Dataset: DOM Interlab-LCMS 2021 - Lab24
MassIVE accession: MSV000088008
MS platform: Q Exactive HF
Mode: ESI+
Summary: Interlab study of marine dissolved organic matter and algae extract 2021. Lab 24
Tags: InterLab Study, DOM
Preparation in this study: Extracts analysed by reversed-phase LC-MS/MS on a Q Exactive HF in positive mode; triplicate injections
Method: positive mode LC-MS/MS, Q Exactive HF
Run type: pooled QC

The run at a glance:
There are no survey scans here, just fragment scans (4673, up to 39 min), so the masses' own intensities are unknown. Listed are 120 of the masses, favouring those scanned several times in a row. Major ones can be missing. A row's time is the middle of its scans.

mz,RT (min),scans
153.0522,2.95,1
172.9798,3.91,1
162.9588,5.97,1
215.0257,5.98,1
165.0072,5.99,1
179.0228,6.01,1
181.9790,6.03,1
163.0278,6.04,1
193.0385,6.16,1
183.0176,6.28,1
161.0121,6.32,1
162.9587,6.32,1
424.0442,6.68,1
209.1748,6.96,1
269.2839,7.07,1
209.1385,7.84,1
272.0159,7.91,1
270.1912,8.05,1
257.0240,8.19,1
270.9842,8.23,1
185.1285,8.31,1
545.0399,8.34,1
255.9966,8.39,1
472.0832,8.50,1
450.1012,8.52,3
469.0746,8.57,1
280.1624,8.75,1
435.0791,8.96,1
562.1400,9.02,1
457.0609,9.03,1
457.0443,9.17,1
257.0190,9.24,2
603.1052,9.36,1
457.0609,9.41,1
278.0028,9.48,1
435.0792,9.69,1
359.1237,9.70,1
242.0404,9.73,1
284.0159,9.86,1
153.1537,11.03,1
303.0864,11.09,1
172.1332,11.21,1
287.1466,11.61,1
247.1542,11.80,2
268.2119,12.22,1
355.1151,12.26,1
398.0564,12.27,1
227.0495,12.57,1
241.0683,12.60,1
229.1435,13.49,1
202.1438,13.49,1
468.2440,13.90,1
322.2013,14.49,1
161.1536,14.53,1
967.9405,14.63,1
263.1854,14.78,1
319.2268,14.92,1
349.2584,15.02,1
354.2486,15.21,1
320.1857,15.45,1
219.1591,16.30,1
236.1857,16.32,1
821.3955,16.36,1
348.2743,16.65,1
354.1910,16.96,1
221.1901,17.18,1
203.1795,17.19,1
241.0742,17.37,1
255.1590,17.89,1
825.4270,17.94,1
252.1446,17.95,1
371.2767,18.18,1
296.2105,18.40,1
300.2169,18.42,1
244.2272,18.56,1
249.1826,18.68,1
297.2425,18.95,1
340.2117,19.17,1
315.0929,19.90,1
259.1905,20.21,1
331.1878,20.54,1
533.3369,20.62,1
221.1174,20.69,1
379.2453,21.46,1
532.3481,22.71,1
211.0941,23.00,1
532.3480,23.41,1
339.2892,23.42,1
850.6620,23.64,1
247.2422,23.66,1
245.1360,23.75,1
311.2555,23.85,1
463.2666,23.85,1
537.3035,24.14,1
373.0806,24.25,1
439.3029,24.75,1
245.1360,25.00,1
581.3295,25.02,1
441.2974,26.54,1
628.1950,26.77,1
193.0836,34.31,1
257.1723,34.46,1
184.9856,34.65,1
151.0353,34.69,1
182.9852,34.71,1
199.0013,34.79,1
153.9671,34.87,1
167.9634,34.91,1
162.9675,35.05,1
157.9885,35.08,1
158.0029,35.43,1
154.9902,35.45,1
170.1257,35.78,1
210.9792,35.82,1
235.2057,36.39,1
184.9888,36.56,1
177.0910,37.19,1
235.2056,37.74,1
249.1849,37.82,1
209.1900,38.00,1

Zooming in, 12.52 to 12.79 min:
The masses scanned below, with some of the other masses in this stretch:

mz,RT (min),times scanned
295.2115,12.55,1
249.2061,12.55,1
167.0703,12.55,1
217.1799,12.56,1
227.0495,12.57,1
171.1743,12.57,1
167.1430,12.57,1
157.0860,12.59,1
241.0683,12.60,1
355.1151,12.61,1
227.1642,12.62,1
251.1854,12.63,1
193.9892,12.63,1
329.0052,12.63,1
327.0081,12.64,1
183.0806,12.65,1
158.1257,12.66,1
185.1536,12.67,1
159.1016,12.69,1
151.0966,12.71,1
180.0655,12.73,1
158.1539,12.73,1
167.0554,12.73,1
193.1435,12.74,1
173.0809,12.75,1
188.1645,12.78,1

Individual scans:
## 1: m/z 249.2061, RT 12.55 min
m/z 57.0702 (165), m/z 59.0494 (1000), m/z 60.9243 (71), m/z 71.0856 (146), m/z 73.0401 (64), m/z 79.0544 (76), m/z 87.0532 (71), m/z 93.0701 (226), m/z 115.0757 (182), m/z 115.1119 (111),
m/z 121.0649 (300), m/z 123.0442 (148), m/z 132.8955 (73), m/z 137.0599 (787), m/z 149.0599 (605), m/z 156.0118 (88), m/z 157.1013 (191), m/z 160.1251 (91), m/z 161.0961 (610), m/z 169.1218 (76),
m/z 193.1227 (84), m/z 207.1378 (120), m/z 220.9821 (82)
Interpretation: Ion C13H29O4+, likely [M+H]+ of C13H28O4; structure open.

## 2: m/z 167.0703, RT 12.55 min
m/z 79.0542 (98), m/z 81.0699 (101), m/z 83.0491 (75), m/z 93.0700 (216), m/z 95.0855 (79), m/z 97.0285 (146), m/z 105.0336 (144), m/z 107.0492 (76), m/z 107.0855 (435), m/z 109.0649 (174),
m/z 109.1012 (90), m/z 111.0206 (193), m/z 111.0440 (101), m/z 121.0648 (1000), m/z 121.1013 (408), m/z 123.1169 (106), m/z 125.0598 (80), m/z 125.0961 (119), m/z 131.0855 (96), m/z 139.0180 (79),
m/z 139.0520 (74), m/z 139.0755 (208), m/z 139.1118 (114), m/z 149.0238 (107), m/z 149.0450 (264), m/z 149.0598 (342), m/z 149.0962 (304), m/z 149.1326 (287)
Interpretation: Ion C9H11O3+, likely [M+H]+ of C9H10O3; structure open.
Peak formulas, by exact mass:
- 79.0542 = C6H7+ loss of C3H4O3
- 81.0699 = C6H9+ loss of C3H2O3
- 83.0491 = C5H7O+ loss of C4H4O2
- 93.0700 = C7H9+ loss of C2H2O3
- 95.0855 = C7H11+ loss of C2O3
- 97.0285 = C5H5O2+ loss of C4H6O
- 105.0336 = C7H5O+ loss of C2H6O2
- 107.0492 = C7H7O+ loss of C2H4O2
- 109.0649 = C7H9O+ loss of C2H2O2
- 111.0440 = C6H7O2+ loss of C3H4O
- 121.0648 = C8H9O+ loss of CH2O2
- 125.0598 = C7H9O2+ loss of C2H2O
- 139.0755 = C8H11O2+ loss of CO
- 149.0598 = C9H9O2+ loss of H2O

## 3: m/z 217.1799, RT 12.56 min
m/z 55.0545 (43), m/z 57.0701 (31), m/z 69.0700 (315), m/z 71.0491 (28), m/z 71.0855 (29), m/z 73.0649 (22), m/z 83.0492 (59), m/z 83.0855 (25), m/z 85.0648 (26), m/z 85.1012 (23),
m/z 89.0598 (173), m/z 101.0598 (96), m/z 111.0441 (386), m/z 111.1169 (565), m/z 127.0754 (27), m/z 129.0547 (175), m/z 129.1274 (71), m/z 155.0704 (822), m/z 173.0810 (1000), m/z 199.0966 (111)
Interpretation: Ion C12H25O3+, likely [M+H]+ of C12H24O3; structure open.

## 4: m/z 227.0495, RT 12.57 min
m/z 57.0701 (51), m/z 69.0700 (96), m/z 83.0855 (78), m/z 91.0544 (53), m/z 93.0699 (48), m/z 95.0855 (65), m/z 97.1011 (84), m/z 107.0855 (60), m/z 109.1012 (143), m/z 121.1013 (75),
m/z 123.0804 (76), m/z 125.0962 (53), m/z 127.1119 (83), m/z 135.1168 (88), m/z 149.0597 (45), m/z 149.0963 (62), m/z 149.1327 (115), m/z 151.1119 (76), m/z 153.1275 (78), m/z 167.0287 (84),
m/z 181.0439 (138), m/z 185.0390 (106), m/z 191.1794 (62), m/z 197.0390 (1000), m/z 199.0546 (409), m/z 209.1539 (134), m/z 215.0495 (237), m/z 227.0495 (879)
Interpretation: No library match. Formula: undetermined. Precursor loses CO to 199.0546, CH2O to 197.0390, C2H2O to 185.0390, CH2O2 to 181.0439. Low-mass fragments fit 123.0804 C8H11O+, 107.0855 C8H11+, 95.0855 C7H11+, 91.0544 C7H7+, 69.0700 C5H9+, 57.0701 C4H9+.

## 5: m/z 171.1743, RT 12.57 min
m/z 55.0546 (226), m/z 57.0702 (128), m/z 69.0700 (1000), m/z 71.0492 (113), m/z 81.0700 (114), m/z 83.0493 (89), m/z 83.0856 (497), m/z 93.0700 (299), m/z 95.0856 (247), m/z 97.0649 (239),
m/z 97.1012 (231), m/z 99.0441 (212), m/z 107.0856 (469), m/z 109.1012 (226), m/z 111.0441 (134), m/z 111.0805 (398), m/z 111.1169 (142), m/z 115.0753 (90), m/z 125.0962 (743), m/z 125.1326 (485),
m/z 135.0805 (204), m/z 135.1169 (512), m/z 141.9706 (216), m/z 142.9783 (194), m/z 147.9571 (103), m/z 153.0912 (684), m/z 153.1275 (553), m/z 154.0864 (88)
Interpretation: Ion C11H23O+, likely [M+H]+ of C11H22O; structure open. Some main peaks are unassigned, so the spectrum may be mixed.

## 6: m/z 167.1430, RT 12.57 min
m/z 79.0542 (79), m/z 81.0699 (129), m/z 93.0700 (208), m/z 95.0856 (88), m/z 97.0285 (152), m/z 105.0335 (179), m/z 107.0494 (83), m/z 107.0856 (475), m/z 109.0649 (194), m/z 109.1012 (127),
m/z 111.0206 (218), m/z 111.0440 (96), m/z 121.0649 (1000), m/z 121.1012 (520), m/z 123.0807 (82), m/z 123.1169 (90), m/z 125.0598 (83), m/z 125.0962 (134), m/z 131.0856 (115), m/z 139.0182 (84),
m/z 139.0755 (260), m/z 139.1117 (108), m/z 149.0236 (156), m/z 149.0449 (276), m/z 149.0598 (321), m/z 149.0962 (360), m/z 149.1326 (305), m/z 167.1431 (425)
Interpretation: Composition C11H19O+; not identified further.

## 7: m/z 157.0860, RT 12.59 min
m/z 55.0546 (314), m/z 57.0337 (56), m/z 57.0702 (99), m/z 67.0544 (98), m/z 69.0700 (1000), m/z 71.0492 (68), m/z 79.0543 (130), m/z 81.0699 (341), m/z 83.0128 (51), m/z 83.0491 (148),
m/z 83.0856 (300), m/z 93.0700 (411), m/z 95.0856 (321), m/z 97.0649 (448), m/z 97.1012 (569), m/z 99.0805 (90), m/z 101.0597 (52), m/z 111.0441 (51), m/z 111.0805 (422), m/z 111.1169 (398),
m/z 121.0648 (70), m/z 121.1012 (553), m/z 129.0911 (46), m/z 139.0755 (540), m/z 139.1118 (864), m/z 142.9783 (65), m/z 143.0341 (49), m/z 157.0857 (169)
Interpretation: Ion C8H13O3+, likely [M+H]+ of C8H12O3; structure open.
Peak formulas, by exact mass:
- 55.0546 = C4H7+ loss of C4H6O3
- 57.0337 = C3H5O+ loss of C5H8O2
- 57.0702 = C4H9+ loss of C4H4O3
- 67.0544 = C5H7+ loss of C3H6O3
- 69.0700 = C5H9+ loss of C3H4O3
- 71.0492 = C4H7O+ loss of C4H6O2
- 79.0543 = C6H7+ loss of C2H6O3
- 81.0699 = C6H9+ loss of C2H4O3
- 83.0128 = C4H3O2+ loss of C4H10O
- 83.0491 = C5H7O+ loss of C3H6O2
- 83.0856 = C6H11+ loss of C2H2O3
- 93.0700 = C7H9+ loss of CH2O2 + H2O
- 95.0856 = C7H11+ loss of CH2O3
- 97.0649 = C6H9O+ loss of C2H4O2
- 99.0805 = C6H11O+ loss of C2H2O2
- 101.0597 = C5H9O2+ loss of C3H4O
- 111.0441 = C6H7O2+ loss of C2H6O
- 111.0805 = C7H11O+ loss of CH2O2
- 121.0648 = C8H9O+ loss of 2 H2O
- 129.0911 = C7H13O2+ loss of CO
- 139.0755 = C8H11O2+ loss of H2O
- 157.0857 = precursor

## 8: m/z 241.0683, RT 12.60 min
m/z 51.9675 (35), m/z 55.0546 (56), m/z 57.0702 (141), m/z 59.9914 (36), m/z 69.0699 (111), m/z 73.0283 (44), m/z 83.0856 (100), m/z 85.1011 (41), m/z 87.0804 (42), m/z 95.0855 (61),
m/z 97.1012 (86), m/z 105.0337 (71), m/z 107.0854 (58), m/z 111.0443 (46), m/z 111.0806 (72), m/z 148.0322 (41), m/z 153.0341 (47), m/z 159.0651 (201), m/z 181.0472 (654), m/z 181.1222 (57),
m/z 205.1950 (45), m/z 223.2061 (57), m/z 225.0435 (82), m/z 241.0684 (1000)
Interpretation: Tentative composition C9H14NaO6+.
Peak formulas, by exact mass:
- 55.0546 = C4H7+ loss of C5H7NaO6
- 57.0702 = C4H9+ loss of C5H5NaO6
- 69.0699 = C5H9+ loss of C4H5NaO6
- 73.0283 = C3H5O2+ loss of C6H9NaO4
- 83.0856 = C6H11+ loss of C3H3NaO6
- 85.1011 = C6H13+ loss of C3HNaO6
- 87.0804 = C5H11O+ loss of C4H3NaO5
- 95.0855 = C7H11+ loss of C2H3NaO6
- 105.0337 = C7H5O+
- 111.0443 = C6H7O2+ loss of C3H7NaO4
- 111.0806 = C7H11O+ loss of C2H3NaO5
- 159.0651 = C7H11O4+ loss of C2H3NaO2
- 181.0472 = C7H10NaO4+ loss of C2H4O2
- 241.0684 = precursor
Ranked candidates for C9H14O6 [M+Na]+:
- 0.29 triacetin, CC(=O)OCC(COC(C)=O)OC(C)=O
- 0.71 none of these

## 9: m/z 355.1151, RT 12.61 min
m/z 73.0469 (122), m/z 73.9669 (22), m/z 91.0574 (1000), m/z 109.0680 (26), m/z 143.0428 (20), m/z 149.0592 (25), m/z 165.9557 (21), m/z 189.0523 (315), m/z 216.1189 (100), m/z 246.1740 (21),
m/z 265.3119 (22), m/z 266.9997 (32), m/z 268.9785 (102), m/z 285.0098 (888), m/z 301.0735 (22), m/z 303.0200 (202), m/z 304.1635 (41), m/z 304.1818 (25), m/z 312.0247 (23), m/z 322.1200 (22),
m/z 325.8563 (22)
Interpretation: Reads as siloxane background ion.

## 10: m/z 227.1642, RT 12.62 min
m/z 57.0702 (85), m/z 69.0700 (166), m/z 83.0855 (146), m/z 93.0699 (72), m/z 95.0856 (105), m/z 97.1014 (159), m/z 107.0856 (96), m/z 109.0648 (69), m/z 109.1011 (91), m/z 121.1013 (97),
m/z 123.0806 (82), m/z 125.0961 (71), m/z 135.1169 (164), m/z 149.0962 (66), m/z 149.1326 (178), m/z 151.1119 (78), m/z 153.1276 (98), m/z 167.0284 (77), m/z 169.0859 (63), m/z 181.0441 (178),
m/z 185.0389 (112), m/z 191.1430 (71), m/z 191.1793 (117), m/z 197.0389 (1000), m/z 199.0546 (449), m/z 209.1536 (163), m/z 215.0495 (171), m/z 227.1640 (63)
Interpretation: Ion C13H23O3+, likely [M+H]+ of C13H22O3; structure open.

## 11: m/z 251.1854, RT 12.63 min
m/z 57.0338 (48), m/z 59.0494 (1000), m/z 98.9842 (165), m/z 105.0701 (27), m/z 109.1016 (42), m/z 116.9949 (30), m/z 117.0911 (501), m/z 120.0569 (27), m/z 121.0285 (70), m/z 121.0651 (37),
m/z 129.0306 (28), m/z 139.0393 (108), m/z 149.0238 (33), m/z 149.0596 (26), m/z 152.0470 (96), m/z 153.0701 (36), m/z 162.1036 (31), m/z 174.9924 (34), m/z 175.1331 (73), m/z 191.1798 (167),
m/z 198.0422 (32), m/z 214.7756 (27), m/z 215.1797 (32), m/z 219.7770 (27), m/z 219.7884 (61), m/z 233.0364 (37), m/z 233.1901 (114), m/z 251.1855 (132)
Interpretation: Tentatively Tetrapropylene glycol, CC(O)COC(C)COC(C)COC(C)CO or a related isomer (C12H26O5, [M+H]+).
Peak formulas, by exact mass:
- 57.0338 = C3H5O+
- 59.0494 = C3H7O+ loss of C9H20O4
- 109.1016 = C8H13+
- 117.0911 = C6H13O2+ loss of C6H14O3
- 175.1331 = C9H19O3+ loss of C3H8O2
- 251.1855 = precursor
Ranked candidates for C12H26O5 [M+H]+:
- 0.29 Tetrapropylene glycol, CC(O)COC(C)COC(C)COC(C)CO
- 0.08 CC(O)COC(C)COCC(C)OCC(C)O
- 0.03 CC(O)COCC(C)OC(C)COCC(C)O
- 0.60 none of these

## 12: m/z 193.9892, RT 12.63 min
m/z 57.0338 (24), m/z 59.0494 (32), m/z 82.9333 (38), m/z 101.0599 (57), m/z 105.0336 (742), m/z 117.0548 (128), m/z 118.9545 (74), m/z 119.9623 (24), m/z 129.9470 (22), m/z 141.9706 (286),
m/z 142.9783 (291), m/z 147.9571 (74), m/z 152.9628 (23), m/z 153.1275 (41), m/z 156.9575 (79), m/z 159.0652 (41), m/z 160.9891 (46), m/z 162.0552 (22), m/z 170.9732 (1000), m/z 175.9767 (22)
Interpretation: Reads as inorganic or metal-containing ion.

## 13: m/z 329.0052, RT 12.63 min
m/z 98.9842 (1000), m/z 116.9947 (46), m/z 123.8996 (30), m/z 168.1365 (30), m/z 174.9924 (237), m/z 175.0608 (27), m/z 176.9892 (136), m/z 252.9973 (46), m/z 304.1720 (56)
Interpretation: Tentative composition C9H19Cl3O4P+. The selected precursor is its M+2 isotope peak.

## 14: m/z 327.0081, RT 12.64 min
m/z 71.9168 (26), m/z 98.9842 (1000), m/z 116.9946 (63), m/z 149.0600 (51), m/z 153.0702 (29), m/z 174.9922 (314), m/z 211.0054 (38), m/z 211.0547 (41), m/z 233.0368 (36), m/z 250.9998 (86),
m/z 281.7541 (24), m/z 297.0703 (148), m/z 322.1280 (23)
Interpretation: Tentative composition C9H19Cl3O4P+. Class: Organic phosphoric acids and derivatives.

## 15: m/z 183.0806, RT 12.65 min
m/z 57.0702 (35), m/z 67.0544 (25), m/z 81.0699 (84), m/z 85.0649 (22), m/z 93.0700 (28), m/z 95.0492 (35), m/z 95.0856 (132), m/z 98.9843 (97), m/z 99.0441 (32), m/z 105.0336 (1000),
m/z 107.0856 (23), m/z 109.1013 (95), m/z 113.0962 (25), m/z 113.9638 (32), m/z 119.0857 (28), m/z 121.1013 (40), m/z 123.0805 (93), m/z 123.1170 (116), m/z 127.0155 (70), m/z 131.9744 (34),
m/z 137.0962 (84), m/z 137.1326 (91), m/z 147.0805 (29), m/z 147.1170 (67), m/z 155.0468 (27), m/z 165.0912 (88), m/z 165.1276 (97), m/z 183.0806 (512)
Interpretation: Tentatively Benzophenone, O=C(c1ccccc1)c1ccccc1 or a related isomer (C13H10O, [M+H]+).
Peak formulas, by exact mass:
- 105.0336 = C7H5O+ loss of C6H6
- 183.0806 = precursor
Ranked candidates for C13H10O [M+H]+:
- 0.43 Benzophenone, O=C(c1ccccc1)c1ccccc1
- 0.57 none of these

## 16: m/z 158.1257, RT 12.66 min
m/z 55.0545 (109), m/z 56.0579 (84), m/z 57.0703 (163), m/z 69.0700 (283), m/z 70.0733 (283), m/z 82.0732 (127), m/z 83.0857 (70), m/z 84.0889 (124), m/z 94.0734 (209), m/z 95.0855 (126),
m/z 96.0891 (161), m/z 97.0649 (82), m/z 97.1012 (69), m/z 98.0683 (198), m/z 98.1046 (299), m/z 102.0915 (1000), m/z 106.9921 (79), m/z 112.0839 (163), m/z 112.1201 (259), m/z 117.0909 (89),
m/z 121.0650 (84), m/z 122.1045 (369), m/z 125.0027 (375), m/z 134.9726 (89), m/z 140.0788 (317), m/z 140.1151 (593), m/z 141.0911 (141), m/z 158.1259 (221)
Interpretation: Composition C9H17O2+; not identified further. The selected precursor is its M+1 isotope peak.

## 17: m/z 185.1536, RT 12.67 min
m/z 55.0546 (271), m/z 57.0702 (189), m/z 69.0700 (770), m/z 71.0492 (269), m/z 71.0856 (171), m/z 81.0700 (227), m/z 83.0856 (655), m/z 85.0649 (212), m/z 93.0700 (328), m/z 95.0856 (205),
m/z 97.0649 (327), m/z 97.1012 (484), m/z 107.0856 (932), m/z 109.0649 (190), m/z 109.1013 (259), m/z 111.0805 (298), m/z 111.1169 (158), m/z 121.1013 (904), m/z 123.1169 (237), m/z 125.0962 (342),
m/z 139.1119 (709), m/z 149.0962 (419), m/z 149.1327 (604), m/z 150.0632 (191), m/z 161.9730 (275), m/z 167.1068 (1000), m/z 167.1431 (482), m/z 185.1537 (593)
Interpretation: Composition C11H21O2+; not identified further.
Peak formulas, by exact mass:
- 55.0546 = C4H7+ loss of C7H14O2
- 57.0702 = C4H9+ loss of C7H12O2
- 69.0700 = C5H9+ loss of C6H12O2
- 71.0492 = C4H7O+ loss of C7H14O
- 71.0856 = C5H11+ loss of C6H10O2
- 81.0700 = C6H9+ loss of C5H12O2
- 83.0856 = C6H11+ loss of C5H10O2
- 85.0649 = C5H9O+ loss of C6H12O
- 93.0700 = C7H9+
- 95.0856 = C7H11+ loss of C4H10O2
- 97.0649 = C6H9O+ loss of C5H12O
- 97.1012 = C7H13+ loss of C4H8O2
- 107.0856 = C8H11+
- 109.1013 = C8H13+ loss of C3H8O2
- 111.0805 = C7H11O+ loss of C4H10O
- 111.1169 = C8H15+ loss of C3H6O2
- 121.1013 = C9H13+
- 123.1169 = C9H15+ loss of C2H6O2
- 125.0962 = C8H13O+ loss of C3H8O
- 139.1119 = C9H15O+ loss of C2H6O
- 149.1327 = C11H17+ loss of 2 H2O
- 167.1431 = C11H19O+ loss of H2O
- 185.1537 = precursor

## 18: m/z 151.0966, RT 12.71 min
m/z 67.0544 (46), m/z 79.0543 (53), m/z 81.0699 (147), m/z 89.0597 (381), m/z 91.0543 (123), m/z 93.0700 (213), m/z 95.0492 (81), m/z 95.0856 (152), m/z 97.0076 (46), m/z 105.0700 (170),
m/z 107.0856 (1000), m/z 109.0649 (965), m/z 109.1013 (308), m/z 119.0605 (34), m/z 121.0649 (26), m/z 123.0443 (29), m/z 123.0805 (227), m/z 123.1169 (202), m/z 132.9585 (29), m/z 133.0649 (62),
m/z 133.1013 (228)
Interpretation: Ion C6H15O4+, likely [M+H]+ of C6H14O4; structure open. Some main peaks are unassigned, so the spectrum may be mixed.

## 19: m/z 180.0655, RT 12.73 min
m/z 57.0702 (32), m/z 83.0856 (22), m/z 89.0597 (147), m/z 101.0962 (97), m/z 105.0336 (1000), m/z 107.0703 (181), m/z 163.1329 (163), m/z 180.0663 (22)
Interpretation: Composition C9H10NO3+; not identified further. Class: Benzene and substituted derivatives.
Peak formulas, by exact mass:
- 105.0336 = C7H5O+ loss of C2H5NO2
- 180.0663 = precursor

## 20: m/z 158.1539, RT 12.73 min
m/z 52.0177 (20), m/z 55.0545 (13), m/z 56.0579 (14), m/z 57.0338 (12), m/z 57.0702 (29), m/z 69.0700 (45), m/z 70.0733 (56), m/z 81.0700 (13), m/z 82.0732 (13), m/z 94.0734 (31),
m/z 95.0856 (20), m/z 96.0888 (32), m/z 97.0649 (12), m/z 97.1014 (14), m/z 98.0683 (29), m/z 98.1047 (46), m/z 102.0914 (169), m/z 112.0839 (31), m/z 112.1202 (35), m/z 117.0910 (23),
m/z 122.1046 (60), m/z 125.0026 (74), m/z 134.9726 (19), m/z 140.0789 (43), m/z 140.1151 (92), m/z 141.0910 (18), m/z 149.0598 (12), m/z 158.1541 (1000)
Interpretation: Ion C9H20NO+, likely [M+H]+ of C9H19NO; structure open.

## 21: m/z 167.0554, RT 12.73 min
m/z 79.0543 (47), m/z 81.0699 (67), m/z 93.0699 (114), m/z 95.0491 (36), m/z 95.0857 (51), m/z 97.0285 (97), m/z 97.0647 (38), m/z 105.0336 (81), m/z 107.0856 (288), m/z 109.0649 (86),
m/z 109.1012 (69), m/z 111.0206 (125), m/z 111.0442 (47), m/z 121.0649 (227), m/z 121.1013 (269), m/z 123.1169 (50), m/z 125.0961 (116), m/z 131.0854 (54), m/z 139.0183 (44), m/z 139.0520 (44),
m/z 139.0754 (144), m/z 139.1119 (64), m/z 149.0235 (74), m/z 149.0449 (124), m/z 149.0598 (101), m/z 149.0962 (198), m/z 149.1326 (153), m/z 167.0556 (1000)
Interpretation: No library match. Formula: undetermined. Precursor loses H2O to 149.0449. Low-mass fragments fit 149.0449 C5H9O5+, 97.0647 C6H9O+.

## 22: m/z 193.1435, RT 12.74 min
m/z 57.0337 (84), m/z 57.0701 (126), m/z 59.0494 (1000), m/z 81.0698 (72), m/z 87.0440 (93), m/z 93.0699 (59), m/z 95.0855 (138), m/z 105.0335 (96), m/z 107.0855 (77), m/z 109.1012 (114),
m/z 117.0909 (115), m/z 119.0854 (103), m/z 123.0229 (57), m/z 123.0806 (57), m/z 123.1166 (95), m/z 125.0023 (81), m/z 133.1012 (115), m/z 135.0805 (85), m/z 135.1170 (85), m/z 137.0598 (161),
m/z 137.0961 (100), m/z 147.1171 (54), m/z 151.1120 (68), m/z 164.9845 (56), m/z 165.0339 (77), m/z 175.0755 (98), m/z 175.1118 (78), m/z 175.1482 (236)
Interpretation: Ion C9H21O4+, likely [M+H]+ of C9H20O4; structure open.
Peak formulas, by exact mass:
- 57.0337 = C3H5O+
- 57.0701 = C4H9+ loss of C5H12O4
- 59.0494 = C3H7O+ loss of C6H14O3
- 81.0698 = C6H9+
- 87.0440 = C4H7O2+
- 93.0699 = C7H9+
- 95.0855 = C7H11+
- 107.0855 = C8H11+
- 109.1012 = C8H13+
- 117.0909 = C6H13O2+ loss of C3H8O2
- 123.0806 = C8H11O+
Ranked candidates for C9H20O4 [M+H]+:
- 0.38 2-[2-(2-hydroxypropoxy)propoxy]propan-1-ol, CC(O)COC(C)COC(C)CO
- 0.04 2-[2-(3-hydroxypropoxy)propoxy]propan-1-ol, CC(CO)OCC(C)OCCCO
- 0.58 none of these

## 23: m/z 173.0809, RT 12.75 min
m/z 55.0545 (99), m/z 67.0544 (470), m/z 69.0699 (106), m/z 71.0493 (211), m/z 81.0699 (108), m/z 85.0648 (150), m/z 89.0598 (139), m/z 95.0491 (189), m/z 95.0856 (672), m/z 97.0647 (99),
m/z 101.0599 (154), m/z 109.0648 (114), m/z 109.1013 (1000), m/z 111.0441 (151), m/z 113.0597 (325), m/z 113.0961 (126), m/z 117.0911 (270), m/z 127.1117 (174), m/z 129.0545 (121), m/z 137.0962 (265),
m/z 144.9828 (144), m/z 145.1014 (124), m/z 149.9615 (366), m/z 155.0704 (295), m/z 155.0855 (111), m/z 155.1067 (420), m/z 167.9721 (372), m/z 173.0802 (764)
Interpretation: Ion C8H13O4+, likely [M+H]+ of C8H12O4; structure open.
Peak formulas, by exact mass:
- 55.0545 = C4H7+ loss of C4H6O4
- 67.0544 = C5H7+ loss of C3H6O4
- 69.0699 = C5H9+ loss of C3H4O4
- 71.0493 = C4H7O+ loss of C4H6O3
- 81.0699 = C6H9+ loss of C2H4O4
- 85.0648 = C5H9O+ loss of C3H4O3
- 89.0598 = C4H9O2+ loss of C4H4O2
- 95.0491 = C6H7O+ loss of C2H6O3
- 95.0856 = C7H11+ loss of CH2O4
- 97.0647 = C6H9O+ loss of C2H4O3
- 101.0599 = C5H9O2+ loss of C3H4O2
- 109.0648 = C7H9O+ loss of CH2O2 + H2O
- 111.0441 = C6H7O2+ loss of C2H6O2
- 113.0597 = C6H9O2+ loss of C2H4O2
- 117.0911 = C6H13O2+ loss of C2O2
- 129.0545 = C6H9O3+ loss of C2H4O
- 155.0704 = C8H11O3+ loss of H2O
- 173.0802 = precursor

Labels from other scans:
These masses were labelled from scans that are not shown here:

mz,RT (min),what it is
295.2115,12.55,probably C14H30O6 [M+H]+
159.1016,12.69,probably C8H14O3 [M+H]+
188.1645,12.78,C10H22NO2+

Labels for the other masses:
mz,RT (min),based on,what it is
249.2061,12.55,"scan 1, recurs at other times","probably C13H28O4 [M+H]+ (perhaps background, or a peak's tail)"
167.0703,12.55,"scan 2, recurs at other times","probably C9H10O3 [M+H]+ (perhaps background, or a peak's tail)"
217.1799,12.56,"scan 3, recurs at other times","probably C12H24O3 [M+H]+ (perhaps background, or a peak's tail)"
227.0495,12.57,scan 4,not assigned
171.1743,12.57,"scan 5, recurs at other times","probably C11H22O [M+H]+ (the spectrum may be mixed) (perhaps background, or a peak's tail)"
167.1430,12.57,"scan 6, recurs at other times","probably C11H19O+ (perhaps background, or a peak's tail)"
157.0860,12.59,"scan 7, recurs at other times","probably C8H12O3 [M+H]+ (perhaps background, or a peak's tail)"
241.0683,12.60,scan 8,tentatively C9H14NaO6+
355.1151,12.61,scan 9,probably a siloxane background ion
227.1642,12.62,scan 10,probably C13H22O3 [M+H]+
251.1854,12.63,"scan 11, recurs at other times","tentatively Tetrapropylene glycol or an isomer, C12H26O5 [M+H]+, usually a lab contaminant (perhaps background, or a peak's tail)"
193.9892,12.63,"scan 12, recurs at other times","probably an inorganic or metal-containing ion (perhaps background, or a peak's tail)"
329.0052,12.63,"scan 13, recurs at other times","perhaps an isotope peak of C9H19Cl3O4P+ (perhaps background, or a peak's tail)"
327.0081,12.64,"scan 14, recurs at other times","tentatively C9H19Cl3O4P+ (perhaps background, or a peak's tail)"
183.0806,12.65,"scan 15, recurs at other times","tentatively Benzophenone or an isomer, C13H10O [M+H]+, usually a lab contaminant (perhaps background, or a peak's tail)"
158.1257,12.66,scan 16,perhaps an isotope peak of C9H17O2+
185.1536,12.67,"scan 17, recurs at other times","C11H21O2+ (perhaps background, or a peak's tail)"
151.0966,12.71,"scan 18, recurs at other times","probably C6H14O4 [M+H]+ (the spectrum may be mixed) (perhaps background, or a peak's tail)"
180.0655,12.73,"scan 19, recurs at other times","C9H10NO3+ (perhaps background, or a peak's tail)"
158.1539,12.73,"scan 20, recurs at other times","probably C9H19NO [M+H]+ (perhaps background, or a peak's tail)"
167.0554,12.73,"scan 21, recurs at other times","not assigned (perhaps background, or a peak's tail)"
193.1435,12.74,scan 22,probably C9H20O4 [M+H]+
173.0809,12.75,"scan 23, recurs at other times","probably C8H12O4 [M+H]+ (perhaps background, or a peak's tail)"